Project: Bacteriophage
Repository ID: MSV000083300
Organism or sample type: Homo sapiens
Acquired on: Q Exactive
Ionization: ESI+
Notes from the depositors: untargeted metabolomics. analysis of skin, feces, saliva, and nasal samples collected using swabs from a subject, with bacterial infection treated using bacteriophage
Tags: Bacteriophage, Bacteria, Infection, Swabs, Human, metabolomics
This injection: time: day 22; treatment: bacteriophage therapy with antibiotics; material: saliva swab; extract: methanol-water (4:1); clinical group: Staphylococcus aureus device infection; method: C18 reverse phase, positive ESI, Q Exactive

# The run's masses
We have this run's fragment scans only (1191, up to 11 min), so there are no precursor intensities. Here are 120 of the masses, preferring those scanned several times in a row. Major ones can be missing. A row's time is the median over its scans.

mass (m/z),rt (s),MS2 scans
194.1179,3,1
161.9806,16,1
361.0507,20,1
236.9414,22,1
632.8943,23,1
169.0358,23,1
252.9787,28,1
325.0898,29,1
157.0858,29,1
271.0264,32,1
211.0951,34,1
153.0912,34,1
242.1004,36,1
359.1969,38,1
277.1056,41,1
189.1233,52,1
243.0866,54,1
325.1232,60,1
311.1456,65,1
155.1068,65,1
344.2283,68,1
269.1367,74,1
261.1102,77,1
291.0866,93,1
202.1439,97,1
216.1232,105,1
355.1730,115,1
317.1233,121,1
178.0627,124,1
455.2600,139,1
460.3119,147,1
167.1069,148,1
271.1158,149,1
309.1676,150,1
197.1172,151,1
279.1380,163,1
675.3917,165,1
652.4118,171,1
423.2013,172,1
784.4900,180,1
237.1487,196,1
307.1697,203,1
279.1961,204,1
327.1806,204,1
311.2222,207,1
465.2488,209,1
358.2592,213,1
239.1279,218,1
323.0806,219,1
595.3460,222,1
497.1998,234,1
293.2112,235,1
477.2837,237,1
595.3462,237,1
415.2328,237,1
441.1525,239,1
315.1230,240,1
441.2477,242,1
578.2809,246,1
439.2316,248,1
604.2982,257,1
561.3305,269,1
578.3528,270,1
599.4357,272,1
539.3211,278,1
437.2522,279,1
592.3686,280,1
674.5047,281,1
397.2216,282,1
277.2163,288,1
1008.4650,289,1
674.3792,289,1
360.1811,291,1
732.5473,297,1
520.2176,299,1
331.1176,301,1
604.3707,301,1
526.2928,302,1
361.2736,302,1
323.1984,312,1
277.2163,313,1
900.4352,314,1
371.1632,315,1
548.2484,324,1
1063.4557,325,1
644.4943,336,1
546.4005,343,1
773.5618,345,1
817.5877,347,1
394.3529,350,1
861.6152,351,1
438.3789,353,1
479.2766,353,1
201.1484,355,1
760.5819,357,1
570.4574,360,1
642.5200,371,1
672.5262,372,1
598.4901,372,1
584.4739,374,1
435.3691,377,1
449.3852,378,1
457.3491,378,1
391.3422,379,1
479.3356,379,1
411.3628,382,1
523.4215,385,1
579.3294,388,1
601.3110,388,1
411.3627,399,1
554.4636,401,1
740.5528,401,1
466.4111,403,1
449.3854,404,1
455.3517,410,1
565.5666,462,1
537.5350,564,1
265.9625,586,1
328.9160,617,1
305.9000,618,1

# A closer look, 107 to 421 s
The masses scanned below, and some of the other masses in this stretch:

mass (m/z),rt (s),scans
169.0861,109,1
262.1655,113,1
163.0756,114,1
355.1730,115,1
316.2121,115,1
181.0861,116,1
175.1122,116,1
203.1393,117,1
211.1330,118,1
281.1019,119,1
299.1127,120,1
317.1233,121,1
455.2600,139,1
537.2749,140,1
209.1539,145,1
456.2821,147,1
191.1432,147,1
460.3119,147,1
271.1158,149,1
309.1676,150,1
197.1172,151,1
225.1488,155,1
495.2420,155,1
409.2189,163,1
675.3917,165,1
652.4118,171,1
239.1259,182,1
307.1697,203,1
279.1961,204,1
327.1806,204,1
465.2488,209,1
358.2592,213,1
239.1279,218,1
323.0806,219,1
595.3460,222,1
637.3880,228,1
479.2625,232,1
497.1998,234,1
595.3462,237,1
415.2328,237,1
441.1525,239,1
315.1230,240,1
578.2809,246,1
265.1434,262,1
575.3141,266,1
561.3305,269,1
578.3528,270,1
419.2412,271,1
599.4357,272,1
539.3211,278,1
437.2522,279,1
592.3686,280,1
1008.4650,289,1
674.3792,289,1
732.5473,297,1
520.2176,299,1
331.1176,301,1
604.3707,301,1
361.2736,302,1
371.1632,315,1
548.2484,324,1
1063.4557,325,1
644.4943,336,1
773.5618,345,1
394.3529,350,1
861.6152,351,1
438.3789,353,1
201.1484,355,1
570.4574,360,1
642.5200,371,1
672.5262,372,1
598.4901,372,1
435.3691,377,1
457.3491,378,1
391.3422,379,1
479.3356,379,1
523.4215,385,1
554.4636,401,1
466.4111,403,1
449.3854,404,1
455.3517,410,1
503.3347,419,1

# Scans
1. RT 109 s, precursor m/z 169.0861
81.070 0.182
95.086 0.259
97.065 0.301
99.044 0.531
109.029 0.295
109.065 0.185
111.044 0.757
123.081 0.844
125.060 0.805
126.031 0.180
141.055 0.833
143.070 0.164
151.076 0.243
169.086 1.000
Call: Composition C9H13O3+; not identified further. Confidence 1.00.
Annotated peaks: m/z 81.070 C6H9+ loss of C3H4O3; m/z 95.086 C7H11+ loss of C2H2O3; m/z 97.065 C6H9O+ loss of C3H4O2; m/z 99.044 C5H7O2+ loss of C4H6O; m/z 109.029 C6H5O2+ loss of C3H8O; m/z 109.065 C7H9O+ loss of C2H4O2; m/z 111.044 C6H7O2+ loss of C3H6O; m/z 123.081 C8H11O+ loss of CH2O2; m/z 125.060 C7H9O2+ loss of C2H4O; m/z 126.031 C6H6O3+•; m/z 141.055 C7H9O3+ loss of C2H4; m/z 143.070 C7H11O3+ loss of C2H2; m/z 151.076 C9H11O2+ loss of H2O; m/z 169.086 C9H13O3+ (precursor)

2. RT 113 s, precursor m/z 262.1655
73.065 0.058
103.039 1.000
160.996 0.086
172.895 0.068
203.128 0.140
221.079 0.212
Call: Fragments with one fitting formula: 103.039 C4H7O3+, 73.065 C4H9O+. Candidate ion formulas, none certain: C12H24NO5+ 0.37. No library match.

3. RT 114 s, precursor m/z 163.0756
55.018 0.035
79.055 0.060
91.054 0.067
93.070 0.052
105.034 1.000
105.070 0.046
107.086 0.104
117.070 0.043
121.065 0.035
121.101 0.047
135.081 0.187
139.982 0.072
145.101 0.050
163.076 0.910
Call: Composition C10H11O2+; not identified further. Confidence 1.00.
Annotated peaks: m/z 79.055 C6H7+ loss of C4H4O2; m/z 91.054 C7H7+ loss of C3H4O2; m/z 93.070 C7H9+ loss of C3H2O2; m/z 105.034 C7H5O+ loss of C3H6O; m/z 105.070 C8H9+ loss of C2H2O2; m/z 107.086 C8H11+ loss of C2O2; m/z 117.070 C9H9+ loss of CH2O2; m/z 135.081 C9H11O+ loss of CO; m/z 163.076 C10H11O2+ (precursor)

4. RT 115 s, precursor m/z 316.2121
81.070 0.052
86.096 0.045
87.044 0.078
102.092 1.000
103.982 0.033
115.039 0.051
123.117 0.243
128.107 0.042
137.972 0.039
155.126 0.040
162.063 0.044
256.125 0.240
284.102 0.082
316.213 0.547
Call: Ion C16H30NO5+, likely [M+H]+ of C16H29NO5; structure open. Confidence 0.93.
Annotated peaks: m/z 81.070 C6H9+; m/z 86.096 C5H12N+; m/z 87.044 C4H7O2+; m/z 102.092 C5H12NO+; m/z 115.039 C5H7O3+; m/z 123.117 C9H15+ loss of C7H15NO5; m/z 128.107 C7H14NO+ loss of C9H16O4; m/z 316.213 C16H30NO5+ (precursor)
Structure candidates for C16H29NO5 [M+H]+, most likely first: COC(=O)CCC(=O)OCCN1C(C)(C)CC(O)CC1(C)C: 10%; CC1(C)CC(OC(=O)CCCC(=O)O)CC(C)(C)N1CCO (in silico): 4%; COC(=O)CCC(=O)OC1CC(C)(C)N(CCO)C(C)(C)C1 (in silico): 4%; not listed: 82%

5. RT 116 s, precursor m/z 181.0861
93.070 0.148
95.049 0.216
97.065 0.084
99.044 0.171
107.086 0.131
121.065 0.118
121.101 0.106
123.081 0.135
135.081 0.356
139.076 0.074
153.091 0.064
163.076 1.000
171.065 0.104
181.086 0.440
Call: Composition C10H13O3+; not identified further. Confidence 1.00.
Annotated peaks: m/z 93.070 C7H9+ loss of C3H4O3; m/z 95.049 C6H7O+ loss of C4H6O2; m/z 97.065 C6H9O+ loss of C4H4O2; m/z 99.044 C5H7O2+ loss of C5H6O; m/z 107.086 C8H11+ loss of C2H2O3; m/z 121.065 C8H9O+ loss of C2H4O2; m/z 123.081 C8H11O+ loss of C2H2O2; m/z 135.081 C9H11O+ loss of CH2O2; m/z 139.076 C8H11O2+ loss of C2H2O; m/z 153.091 C9H13O2+ loss of CO; m/z 163.076 C10H11O2+ loss of H2O; m/z 181.086 C10H13O3+ (precursor)

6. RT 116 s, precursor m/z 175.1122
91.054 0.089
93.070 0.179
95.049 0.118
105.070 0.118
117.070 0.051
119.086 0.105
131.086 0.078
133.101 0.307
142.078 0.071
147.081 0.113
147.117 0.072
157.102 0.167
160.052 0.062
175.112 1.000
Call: Composition C12H15O+; not identified further. Confidence 1.00.
Annotated peaks: m/z 91.054 C7H7+ loss of C5H8O; m/z 93.070 C7H9+ loss of C5H6O; m/z 95.049 C6H7O+ loss of C6H8; m/z 105.070 C8H9+ loss of C4H6O; m/z 117.070 C9H9+ loss of C3H6O; m/z 119.086 C9H11+ loss of C3H4O; m/z 131.086 C10H11+ loss of C2H4O; m/z 133.101 C10H13+ loss of C2H2O; m/z 142.078 C11H10+•; m/z 147.081 C10H11O+ loss of C2H4; m/z 147.117 C11H15+ loss of CO; m/z 157.102 C12H13+ loss of H2O; m/z 175.112 C12H15O+ (precursor)

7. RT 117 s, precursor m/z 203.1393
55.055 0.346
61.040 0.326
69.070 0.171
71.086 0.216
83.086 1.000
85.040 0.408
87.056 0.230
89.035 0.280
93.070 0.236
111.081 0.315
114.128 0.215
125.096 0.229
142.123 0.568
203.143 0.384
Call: Ion C9H19N2O3+, likely [M+H]+ of C9H18N2O3; structure open. Confidence 0.75.
Annotated peaks: m/z 55.055 C4H7+ loss of C5H12N2O3; m/z 69.070 C5H9+ loss of C4H10N2O3; m/z 71.086 C5H11+ loss of C4H8N2O3; m/z 83.086 C6H11+ loss of C3H8N2O3; m/z 85.040 C3H5N2O+ loss of C6H14O2; m/z 87.056 C3H7N2O+ loss of C6H12O2; m/z 89.035 C2H5N2O2+ loss of C7H14O; m/z 93.070 C7H9+; m/z 111.081 C7H11O+ loss of C2H8N2O2; m/z 114.128 C7H16N+ loss of C2H3NO3; m/z 125.096 C8H13O+ loss of CH6N2O2; m/z 142.123 C8H16NO+ loss of CH3NO2

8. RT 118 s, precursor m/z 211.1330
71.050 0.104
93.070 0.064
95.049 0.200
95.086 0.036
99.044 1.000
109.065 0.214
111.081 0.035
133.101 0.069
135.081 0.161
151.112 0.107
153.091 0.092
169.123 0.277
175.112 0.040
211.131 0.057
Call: Composition C12H19O3+; not identified further. Confidence 1.00.
Annotated peaks: m/z 71.050 C4H7O+ loss of C8H12O2; m/z 93.070 C7H9+ loss of C5H10O3; m/z 95.049 C6H7O+ loss of C6H12O2; m/z 99.044 C5H7O2+ loss of C7H12O; m/z 109.065 C7H9O+ loss of C5H10O2; m/z 133.101 C10H13+ loss of C2H6O3; m/z 135.081 C9H11O+ loss of C3H8O2; m/z 151.112 C10H15O+ loss of C2H4O2; m/z 153.091 C9H13O2+ loss of C3H6O; m/z 169.123 C10H17O2+ loss of C2H2O; m/z 211.131 C12H19O3+ (precursor)

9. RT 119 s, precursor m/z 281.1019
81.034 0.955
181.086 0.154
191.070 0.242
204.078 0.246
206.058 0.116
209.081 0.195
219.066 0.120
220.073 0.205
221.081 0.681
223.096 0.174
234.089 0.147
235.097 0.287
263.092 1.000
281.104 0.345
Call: Composition C14H17O6+; not identified further. Confidence 0.99.
Annotated peaks: m/z 81.034 C5H5O+; m/z 181.086 C10H13O3+ loss of C4H4O3; m/z 191.070 C11H11O3+ loss of C3H6O3; m/z 204.078 C12H12O3+•; m/z 206.058 C11H10O4+•; m/z 209.081 C11H13O4+ loss of C3H4O2; m/z 219.066 C12H11O4+ loss of C2H6O2; m/z 220.073 C12H12O4+•; m/z 221.081 C12H13O4+ loss of C2H4O2; m/z 223.096 C12H15O4+ loss of C2H2O2; m/z 234.089 C13H14O4+•; m/z 235.097 C13H15O4+ loss of CH2O2; m/z 263.092 C14H15O5+ loss of H2O; m/z 281.104 C14H17O6+ (precursor)

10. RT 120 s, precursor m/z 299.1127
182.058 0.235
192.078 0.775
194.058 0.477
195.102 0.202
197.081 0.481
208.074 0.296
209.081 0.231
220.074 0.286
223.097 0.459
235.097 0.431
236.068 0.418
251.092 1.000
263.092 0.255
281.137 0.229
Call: Composition C14H19O7+; not identified further. Confidence 0.99.
Annotated peaks: m/z 182.058 C9H10O4+•; m/z 192.078 C11H12O3+•; m/z 194.058 C10H10O4+•; m/z 195.102 C11H15O3+ loss of C3H4O4; m/z 197.081 C10H13O4+ loss of C4H6O3; m/z 208.074 C11H12O4+•; m/z 209.081 C11H13O4+ loss of C3H6O3; m/z 220.074 C12H12O4+•; m/z 223.097 C12H15O4+ loss of C2H4O3; m/z 235.097 C13H15O4+ loss of CH2O2 + H2O; m/z 236.068 C12H12O5+•; m/z 251.092 C13H15O5+ loss of CH4O2; m/z 263.092 C14H15O5+ loss of 2 H2O

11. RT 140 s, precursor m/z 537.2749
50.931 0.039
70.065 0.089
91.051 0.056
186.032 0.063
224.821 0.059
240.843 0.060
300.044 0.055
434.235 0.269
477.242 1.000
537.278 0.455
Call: Candidate ion formulas, none certain: C34H37N2O4+ 0.55. The first would be C34H36N2O4 as [M+H]+. If C34H37N2O4+: fragments: 477.242 C33H33O3+, 91.051 C2H7N2O2+, 70.065 C4H8N+. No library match.

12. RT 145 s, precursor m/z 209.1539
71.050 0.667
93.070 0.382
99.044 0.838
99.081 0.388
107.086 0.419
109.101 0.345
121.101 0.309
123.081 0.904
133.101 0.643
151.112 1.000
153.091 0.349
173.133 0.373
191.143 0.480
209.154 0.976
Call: Ion C13H21O2+, likely [M+H]+ of C13H20O2; structure open. Confidence 0.79.
Annotated peaks: m/z 71.050 C4H7O+ loss of C9H14O; m/z 93.070 C7H9+ loss of C6H12O2; m/z 99.044 C5H7O2+ loss of C8H14; m/z 99.081 C6H11O+ loss of C7H10O; m/z 107.086 C8H11+ loss of C5H10O2; m/z 109.101 C8H13+ loss of C5H8O2; m/z 121.101 C9H13+ loss of C4H8O2; m/z 123.081 C8H11O+ loss of C5H10O; m/z 133.101 C10H13+ loss of C3H8O2; m/z 151.112 C10H15O+ loss of C3H6O; m/z 153.091 C9H13O2+ loss of C4H8; m/z 173.133 C13H17+ loss of 2 H2O; m/z 191.143 C13H19O+ loss of H2O; m/z 209.154 C13H21O2+ (precursor)
Structure candidates for C13H20O2 [M+H]+, most likely first: CC(=O)C=CC12OC1(C)CCCC2(C)C: 16%; 3,5,5-trimethyl-4-(3-oxobutyl)cyclohex-2-en-1-one, CC(=O)CCC1C(C)=CC(=O)CC1(C)C: 9%; not listed: 75%

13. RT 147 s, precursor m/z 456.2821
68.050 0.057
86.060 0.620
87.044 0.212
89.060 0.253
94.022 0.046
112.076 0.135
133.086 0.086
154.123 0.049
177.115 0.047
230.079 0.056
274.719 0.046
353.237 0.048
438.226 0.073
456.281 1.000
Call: Best ion formula, uncertain: C20H42NO10+. Another ion of the same compound would help confirm this. Confidence 0.52.
Annotated peaks: m/z 68.050 C4H6N+; m/z 86.060 C4H8NO+; m/z 87.044 C4H7O2+; m/z 89.060 C4H9O2+; m/z 112.076 C6H10NO+; m/z 133.086 C6H13O3+; m/z 154.123 C9H16NO+; m/z 456.281 C20H42NO10+ (precursor)

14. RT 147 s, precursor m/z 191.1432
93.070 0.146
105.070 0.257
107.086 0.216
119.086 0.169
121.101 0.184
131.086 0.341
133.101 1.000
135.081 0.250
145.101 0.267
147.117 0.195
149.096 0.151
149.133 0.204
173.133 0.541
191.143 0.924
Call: Composition C13H19O+; not identified further. Confidence 1.00.
Annotated peaks: m/z 93.070 C7H9+ loss of C6H10O; m/z 105.070 C8H9+ loss of C5H10O; m/z 107.086 C8H11+ loss of C5H8O; m/z 119.086 C9H11+ loss of C4H8O; m/z 121.101 C9H13+ loss of C4H6O; m/z 131.086 C10H11+ loss of C3H8O; m/z 133.101 C10H13+ loss of C3H6O; m/z 135.081 C9H11O+ loss of C4H8; m/z 145.101 C11H13+ loss of C2H6O; m/z 147.117 C11H15+ loss of C2H4O; m/z 149.096 C10H13O+ loss of C3H6; m/z 149.133 C11H17+ loss of C2H2O; m/z 173.133 C13H17+ loss of H2O; m/z 191.143 C13H19O+ (precursor)

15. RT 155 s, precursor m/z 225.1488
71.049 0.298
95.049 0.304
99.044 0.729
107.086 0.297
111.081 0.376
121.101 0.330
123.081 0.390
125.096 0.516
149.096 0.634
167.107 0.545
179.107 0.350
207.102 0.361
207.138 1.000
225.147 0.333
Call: Ion C13H21O3+, likely [M+H]+ of C13H20O3; structure open. Confidence 0.89.
Annotated peaks: m/z 71.049 C4H7O+ loss of C9H14O2; m/z 95.049 C6H7O+ loss of C7H14O2; m/z 99.044 C5H7O2+ loss of C8H14O; m/z 107.086 C8H11+ loss of C5H10O3; m/z 111.081 C7H11O+ loss of C6H10O2; m/z 121.101 C9H13+ loss of C4H8O3; m/z 123.081 C8H11O+ loss of C5H10O2; m/z 125.096 C8H13O+ loss of C5H8O2; m/z 149.096 C10H13O+ loss of C3H8O2; m/z 167.107 C10H15O2+ loss of C3H6O; m/z 179.107 C11H15O2+ loss of C2H6O; m/z 207.138 C13H19O2+ loss of H2O; m/z 225.147 C13H21O3+ (precursor)

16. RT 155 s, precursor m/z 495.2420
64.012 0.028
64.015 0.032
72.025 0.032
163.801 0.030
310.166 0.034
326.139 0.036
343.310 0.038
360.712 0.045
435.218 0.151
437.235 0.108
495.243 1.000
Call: Best ion formula, uncertain: C29H36ClN2O3+. This scan alone may not settle the call.

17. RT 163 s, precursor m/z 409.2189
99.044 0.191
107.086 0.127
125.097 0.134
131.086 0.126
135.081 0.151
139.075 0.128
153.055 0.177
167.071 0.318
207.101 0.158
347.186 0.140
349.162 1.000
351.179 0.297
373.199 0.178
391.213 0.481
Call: Fragments with one fitting formula: 167.071 C9H11O3+, 153.055 C8H9O3+, 135.081 C9H11O+, 131.086 C10H11+, 125.097 C8H13O+, 107.086 C8H11+, 99.044 C5H7O2+. No formula scored well. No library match.

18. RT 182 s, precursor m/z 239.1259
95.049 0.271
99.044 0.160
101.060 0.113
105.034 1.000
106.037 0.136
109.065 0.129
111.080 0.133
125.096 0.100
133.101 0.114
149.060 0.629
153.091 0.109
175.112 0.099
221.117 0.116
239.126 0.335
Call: Best ion formula, uncertain: C11H20NaO4+. The call may need more than this one scan. Confidence 0.66.
Annotated peaks: m/z 95.049 C6H7O+; m/z 99.044 C5H7O2+ loss of C6H13NaO2; m/z 101.060 C5H9O2+ loss of C6H11NaO2; m/z 105.034 C7H5O+; m/z 109.065 C7H9O+; m/z 111.080 C7H11O+ loss of C4H9NaO3; m/z 125.096 C8H13O+ loss of C3H7NaO3; m/z 133.101 C10H13+; m/z 153.091 C9H13O2+; m/z 239.126 C11H20NaO4+ (precursor)

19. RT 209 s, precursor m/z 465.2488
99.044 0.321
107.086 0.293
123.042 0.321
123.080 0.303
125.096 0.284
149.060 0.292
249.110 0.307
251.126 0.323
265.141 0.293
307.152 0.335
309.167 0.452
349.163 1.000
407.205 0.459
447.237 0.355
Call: Fragments with one fitting formula: 125.096 C8H13O+, 123.080 C8H11O+, 107.086 C8H11+, 99.044 C5H7O2+. No formula scored well. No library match.

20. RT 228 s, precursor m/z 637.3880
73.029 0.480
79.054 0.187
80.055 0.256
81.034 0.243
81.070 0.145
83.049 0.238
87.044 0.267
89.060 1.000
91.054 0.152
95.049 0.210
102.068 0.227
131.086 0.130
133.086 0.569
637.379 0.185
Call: Fragments with one fitting formula: 133.086 C6H13O3+, 131.086 C10H11+, 95.049 C6H7O+, 91.054 C7H7+, 89.060 C4H9O2+, 87.044 C4H7O2+, 83.049 C5H7O+, 81.070 C6H9+, 81.034 C5H5O+, 79.054 C6H7+, 73.029 C3H5O2+. Commonly read as 133.086 (polyethylene glycol unit), 91.054 (benzyl or tropylium), 89.060 (polyethylene glycol unit), though other structures fit. Candidate ion formulas, none certain: C35H58O8P+ 0.16. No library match.

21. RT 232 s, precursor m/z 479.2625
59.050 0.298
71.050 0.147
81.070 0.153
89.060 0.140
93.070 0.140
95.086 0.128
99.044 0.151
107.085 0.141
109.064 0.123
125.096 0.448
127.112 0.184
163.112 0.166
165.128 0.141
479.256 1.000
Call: Fragments with one fitting formula: 165.128 C11H17O+, 163.112 C11H15O+, 127.112 C8H15O+, 125.096 C8H13O+, 109.064 C7H9O+, 107.085 C8H11+, 99.044 C5H7O2+, 95.086 C7H11+, 93.070 C7H9+, 89.060 C4H9O2+, 81.070 C6H9+, 71.050 C4H7O+, 59.050 C3H7O+. Commonly read as 89.060 (polyethylene glycol unit), though other structures fit. Candidate ion formulas, none certain: C24H40NaO8+ 0.12. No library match.

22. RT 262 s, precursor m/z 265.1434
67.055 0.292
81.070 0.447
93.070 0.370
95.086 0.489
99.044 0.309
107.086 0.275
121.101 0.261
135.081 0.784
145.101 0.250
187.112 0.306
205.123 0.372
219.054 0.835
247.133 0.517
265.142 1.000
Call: Composition C15H21O4+; not identified further. Confidence 1.00.
Annotated peaks: m/z 67.055 C5H7+ loss of C10H14O4; m/z 81.070 C6H9+ loss of C9H12O4; m/z 93.070 C7H9+ loss of C8H12O4; m/z 95.086 C7H11+ loss of C8H10O4; m/z 99.044 C5H7O2+ loss of C10H14O2; m/z 107.086 C8H11+ loss of C7H10O4; m/z 121.101 C9H13+ loss of C6H8O4; m/z 135.081 C9H11O+ loss of C6H10O3; m/z 145.101 C11H13+ loss of C4H8O4; m/z 187.112 C13H15O+ loss of C2H6O3; m/z 205.123 C13H17O2+ loss of C2H4O2; m/z 247.133 C15H19O3+ loss of H2O; m/z 265.142 C15H21O4+ (precursor)

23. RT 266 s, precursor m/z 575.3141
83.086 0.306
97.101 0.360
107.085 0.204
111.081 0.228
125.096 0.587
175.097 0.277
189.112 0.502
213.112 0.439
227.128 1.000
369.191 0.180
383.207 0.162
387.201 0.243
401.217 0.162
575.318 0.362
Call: Fragments with one fitting formula: 125.096 C8H13O+, 111.081 C7H11O+, 107.085 C8H11+, 97.101 C7H13+, 83.086 C6H11+. No formula scored well. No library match.

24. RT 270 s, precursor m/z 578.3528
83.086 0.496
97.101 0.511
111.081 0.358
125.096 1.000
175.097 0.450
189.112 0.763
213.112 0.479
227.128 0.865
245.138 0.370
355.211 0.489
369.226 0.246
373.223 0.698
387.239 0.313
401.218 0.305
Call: Best ion formula, uncertain: C28H52NO11+.
Annotated peaks: m/z 83.086 C6H11+; m/z 97.101 C7H13+; m/z 111.081 C7H11O+; m/z 125.096 C8H13O+; m/z 175.097 C8H15O4+; m/z 189.112 C9H17O4+; m/z 213.112 C11H17O4+; m/z 227.128 C12H19O4+; m/z 245.138 C12H21O5+; m/z 355.211 C19H31O6+; m/z 369.226 C20H33O6+; m/z 373.223 C19H33O7+; m/z 387.239 C20H35O7+ loss of C8H17NO4; m/z 401.218 C20H33O8+ loss of C8H19NO3

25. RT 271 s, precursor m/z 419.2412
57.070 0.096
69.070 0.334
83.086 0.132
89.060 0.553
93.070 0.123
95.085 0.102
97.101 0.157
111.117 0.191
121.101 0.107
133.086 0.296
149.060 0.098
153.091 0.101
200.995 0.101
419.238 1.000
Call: Fragments with one fitting formula: 153.091 C9H13O2+, 133.086 C6H13O3+, 121.101 C9H13+, 111.117 C8H15+, 97.101 C7H13+, 95.085 C7H11+, 93.070 C7H9+, 89.060 C4H9O2+, 83.086 C6H11+, 69.070 C5H9+, 57.070 C4H9+. Commonly read as 133.086 (polyethylene glycol unit), 89.060 (polyethylene glycol unit), though other structures fit. No formula scored well. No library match.

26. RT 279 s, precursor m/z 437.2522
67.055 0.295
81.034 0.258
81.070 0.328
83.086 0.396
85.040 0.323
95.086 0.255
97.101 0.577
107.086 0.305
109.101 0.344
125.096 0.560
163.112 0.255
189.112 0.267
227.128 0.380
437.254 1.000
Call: Fragments with one fitting formula: 163.112 C11H15O+, 125.096 C8H13O+, 109.101 C8H13+, 107.086 C8H11+, 97.101 C7H13+, 95.086 C7H11+, 85.040 C3H5N2O+, 83.086 C6H11+, 81.070 C6H9+, 81.034 C5H5O+, 67.055 C5H7+. Candidate ion formulas, none certain: C24H37O7+ 0.15. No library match. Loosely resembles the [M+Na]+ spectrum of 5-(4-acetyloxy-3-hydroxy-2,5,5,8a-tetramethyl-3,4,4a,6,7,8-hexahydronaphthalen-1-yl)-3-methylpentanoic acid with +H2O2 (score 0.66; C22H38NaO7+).

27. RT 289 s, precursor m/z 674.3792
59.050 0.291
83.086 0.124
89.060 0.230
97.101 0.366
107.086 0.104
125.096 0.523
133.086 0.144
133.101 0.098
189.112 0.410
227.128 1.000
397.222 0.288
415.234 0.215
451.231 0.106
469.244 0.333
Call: Fragments with one fitting formula: 133.101 C10H13+, 133.086 C6H13O3+, 125.096 C8H13O+, 107.086 C8H11+, 97.101 C7H13+, 89.060 C4H9O2+, 83.086 C6H11+, 59.050 C3H7O+. Commonly read as 89.060 (polyethylene glycol unit), though other structures fit. No formula scored well. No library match.

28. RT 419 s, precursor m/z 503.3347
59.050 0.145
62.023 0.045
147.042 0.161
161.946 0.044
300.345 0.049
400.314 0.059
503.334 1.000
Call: Ion C28H48NaO6+, likely [M+Na]+ of C28H48O6; structure open. Confidence 0.70.
Annotated peaks: m/z 59.050 C3H7O+; m/z 147.042 C7H8NaO2+; m/z 503.334 C28H48NaO6+ (precursor)

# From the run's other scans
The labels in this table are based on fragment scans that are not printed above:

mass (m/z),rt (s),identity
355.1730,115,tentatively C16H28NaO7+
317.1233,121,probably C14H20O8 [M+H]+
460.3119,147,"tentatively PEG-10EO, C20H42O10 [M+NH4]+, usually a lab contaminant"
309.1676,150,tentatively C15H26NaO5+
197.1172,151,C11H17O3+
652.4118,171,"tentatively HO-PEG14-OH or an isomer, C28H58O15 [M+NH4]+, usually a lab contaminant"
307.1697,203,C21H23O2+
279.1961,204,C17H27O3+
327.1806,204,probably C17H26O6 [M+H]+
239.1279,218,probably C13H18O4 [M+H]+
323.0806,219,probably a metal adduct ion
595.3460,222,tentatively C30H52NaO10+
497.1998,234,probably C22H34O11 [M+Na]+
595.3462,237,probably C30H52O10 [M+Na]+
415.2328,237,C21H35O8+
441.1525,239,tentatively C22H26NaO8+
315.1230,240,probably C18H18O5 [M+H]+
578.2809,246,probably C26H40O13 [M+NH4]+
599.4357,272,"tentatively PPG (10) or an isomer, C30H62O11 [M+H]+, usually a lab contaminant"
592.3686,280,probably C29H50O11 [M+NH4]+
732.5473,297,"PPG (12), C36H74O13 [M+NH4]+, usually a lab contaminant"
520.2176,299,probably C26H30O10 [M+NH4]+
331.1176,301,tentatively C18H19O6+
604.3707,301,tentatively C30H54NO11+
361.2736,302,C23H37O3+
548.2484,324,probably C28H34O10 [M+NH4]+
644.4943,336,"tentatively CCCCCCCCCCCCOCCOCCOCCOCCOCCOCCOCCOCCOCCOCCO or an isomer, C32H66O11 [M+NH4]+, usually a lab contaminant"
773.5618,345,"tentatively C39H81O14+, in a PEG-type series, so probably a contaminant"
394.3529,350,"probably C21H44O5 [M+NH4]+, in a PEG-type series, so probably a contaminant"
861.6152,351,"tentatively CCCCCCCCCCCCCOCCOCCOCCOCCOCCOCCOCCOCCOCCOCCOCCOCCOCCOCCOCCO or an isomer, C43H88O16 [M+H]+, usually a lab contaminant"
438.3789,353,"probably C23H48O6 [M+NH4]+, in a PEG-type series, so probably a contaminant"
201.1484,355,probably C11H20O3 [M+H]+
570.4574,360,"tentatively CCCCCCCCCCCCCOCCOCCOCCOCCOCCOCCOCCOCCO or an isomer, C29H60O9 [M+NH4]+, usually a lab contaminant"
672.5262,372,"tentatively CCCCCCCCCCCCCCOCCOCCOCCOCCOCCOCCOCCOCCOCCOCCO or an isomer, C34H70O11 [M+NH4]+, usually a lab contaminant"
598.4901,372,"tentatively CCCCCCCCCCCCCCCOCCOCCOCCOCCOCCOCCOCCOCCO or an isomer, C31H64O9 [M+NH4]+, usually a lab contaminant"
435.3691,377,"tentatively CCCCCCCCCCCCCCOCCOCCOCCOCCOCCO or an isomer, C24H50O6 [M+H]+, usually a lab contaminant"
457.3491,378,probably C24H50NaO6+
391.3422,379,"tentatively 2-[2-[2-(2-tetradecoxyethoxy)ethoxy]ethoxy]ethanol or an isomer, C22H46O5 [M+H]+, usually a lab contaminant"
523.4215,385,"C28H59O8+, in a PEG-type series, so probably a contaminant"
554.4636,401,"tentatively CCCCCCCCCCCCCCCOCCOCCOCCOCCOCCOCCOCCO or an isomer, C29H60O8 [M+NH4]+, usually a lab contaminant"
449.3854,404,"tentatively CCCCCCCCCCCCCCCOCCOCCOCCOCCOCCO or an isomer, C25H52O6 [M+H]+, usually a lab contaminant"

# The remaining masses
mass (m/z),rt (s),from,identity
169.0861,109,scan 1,C9H13O3+
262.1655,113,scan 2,unlabelled
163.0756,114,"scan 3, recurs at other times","C10H11O2+ (perhaps background, or a peak's tail)"
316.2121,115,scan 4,probably C16H29NO5 [M+H]+
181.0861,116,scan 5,C10H13O3+
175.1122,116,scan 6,C12H15O+
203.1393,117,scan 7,probably C9H18N2O3 [M+H]+
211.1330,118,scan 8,C12H19O3+
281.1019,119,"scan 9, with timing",probably [M+H-2H2O]+ of the molecule that gives 317.1233 (C14H20O8)
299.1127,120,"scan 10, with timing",probably [M+H-H2O]+ of the molecule that gives 317.1233 (C14H20O8)
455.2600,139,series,"likely a PEG-type polymer or detergent, in a series 44.026 Da apart in neutral mass"
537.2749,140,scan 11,unlabelled
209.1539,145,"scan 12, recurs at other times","probably C13H20O2 [M+H]+ (perhaps background, or a peak's tail)"
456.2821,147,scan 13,tentatively C20H42NO10+
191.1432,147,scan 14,C13H19O+
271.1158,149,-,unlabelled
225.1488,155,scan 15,probably C13H20O3 [M+H]+
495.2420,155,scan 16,tentatively C29H36ClN2O3+
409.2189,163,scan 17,unlabelled
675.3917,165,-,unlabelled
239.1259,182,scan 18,tentatively C11H20NaO4+
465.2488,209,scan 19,unlabelled
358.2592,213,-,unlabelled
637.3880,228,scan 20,unlabelled
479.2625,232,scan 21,unlabelled
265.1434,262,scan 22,C15H21O4+
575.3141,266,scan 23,unlabelled
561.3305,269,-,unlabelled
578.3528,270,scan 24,tentatively C28H52NO11+
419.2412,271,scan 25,unlabelled
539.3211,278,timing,probably [M+H-2H2O]+ of the molecule that gives 592.3686 (C29H50O11)
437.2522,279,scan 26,unlabelled
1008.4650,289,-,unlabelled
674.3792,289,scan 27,unlabelled
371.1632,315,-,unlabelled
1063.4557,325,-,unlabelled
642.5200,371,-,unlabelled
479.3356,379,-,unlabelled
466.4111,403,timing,"probably [M+NH4]+ of the molecule that gives 449.3854 (tentatively CCCCCCCCCCCCCCCOCCOCCOCCOCCOCCO or an isomer), usually a lab contaminant"
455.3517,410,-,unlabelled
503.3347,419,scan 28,probably C28H48O6 [M+Na]+

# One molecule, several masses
- At 121 s, 3 masses probably come from one molecule, C14H20O8: 317.1233 [M+H]+, 299.1127 [M+H-H2O]+ and 281.1019 [M+H-2H2O]+.
- At 280 s, 2 masses probably come from one molecule, C29H50O11: 592.3686 [M+NH4]+ and 539.3211 [M+H-2H2O]+.
- At 404 s, 2 masses probably come from one molecule, tentatively CCCCCCCCCCCCCCCOCCOCCOCCOCCOCCO or an isomer (C25H52O6), usually a lab contaminant: 449.3854 [M+H]+ and 466.4111 [M+NH4]+.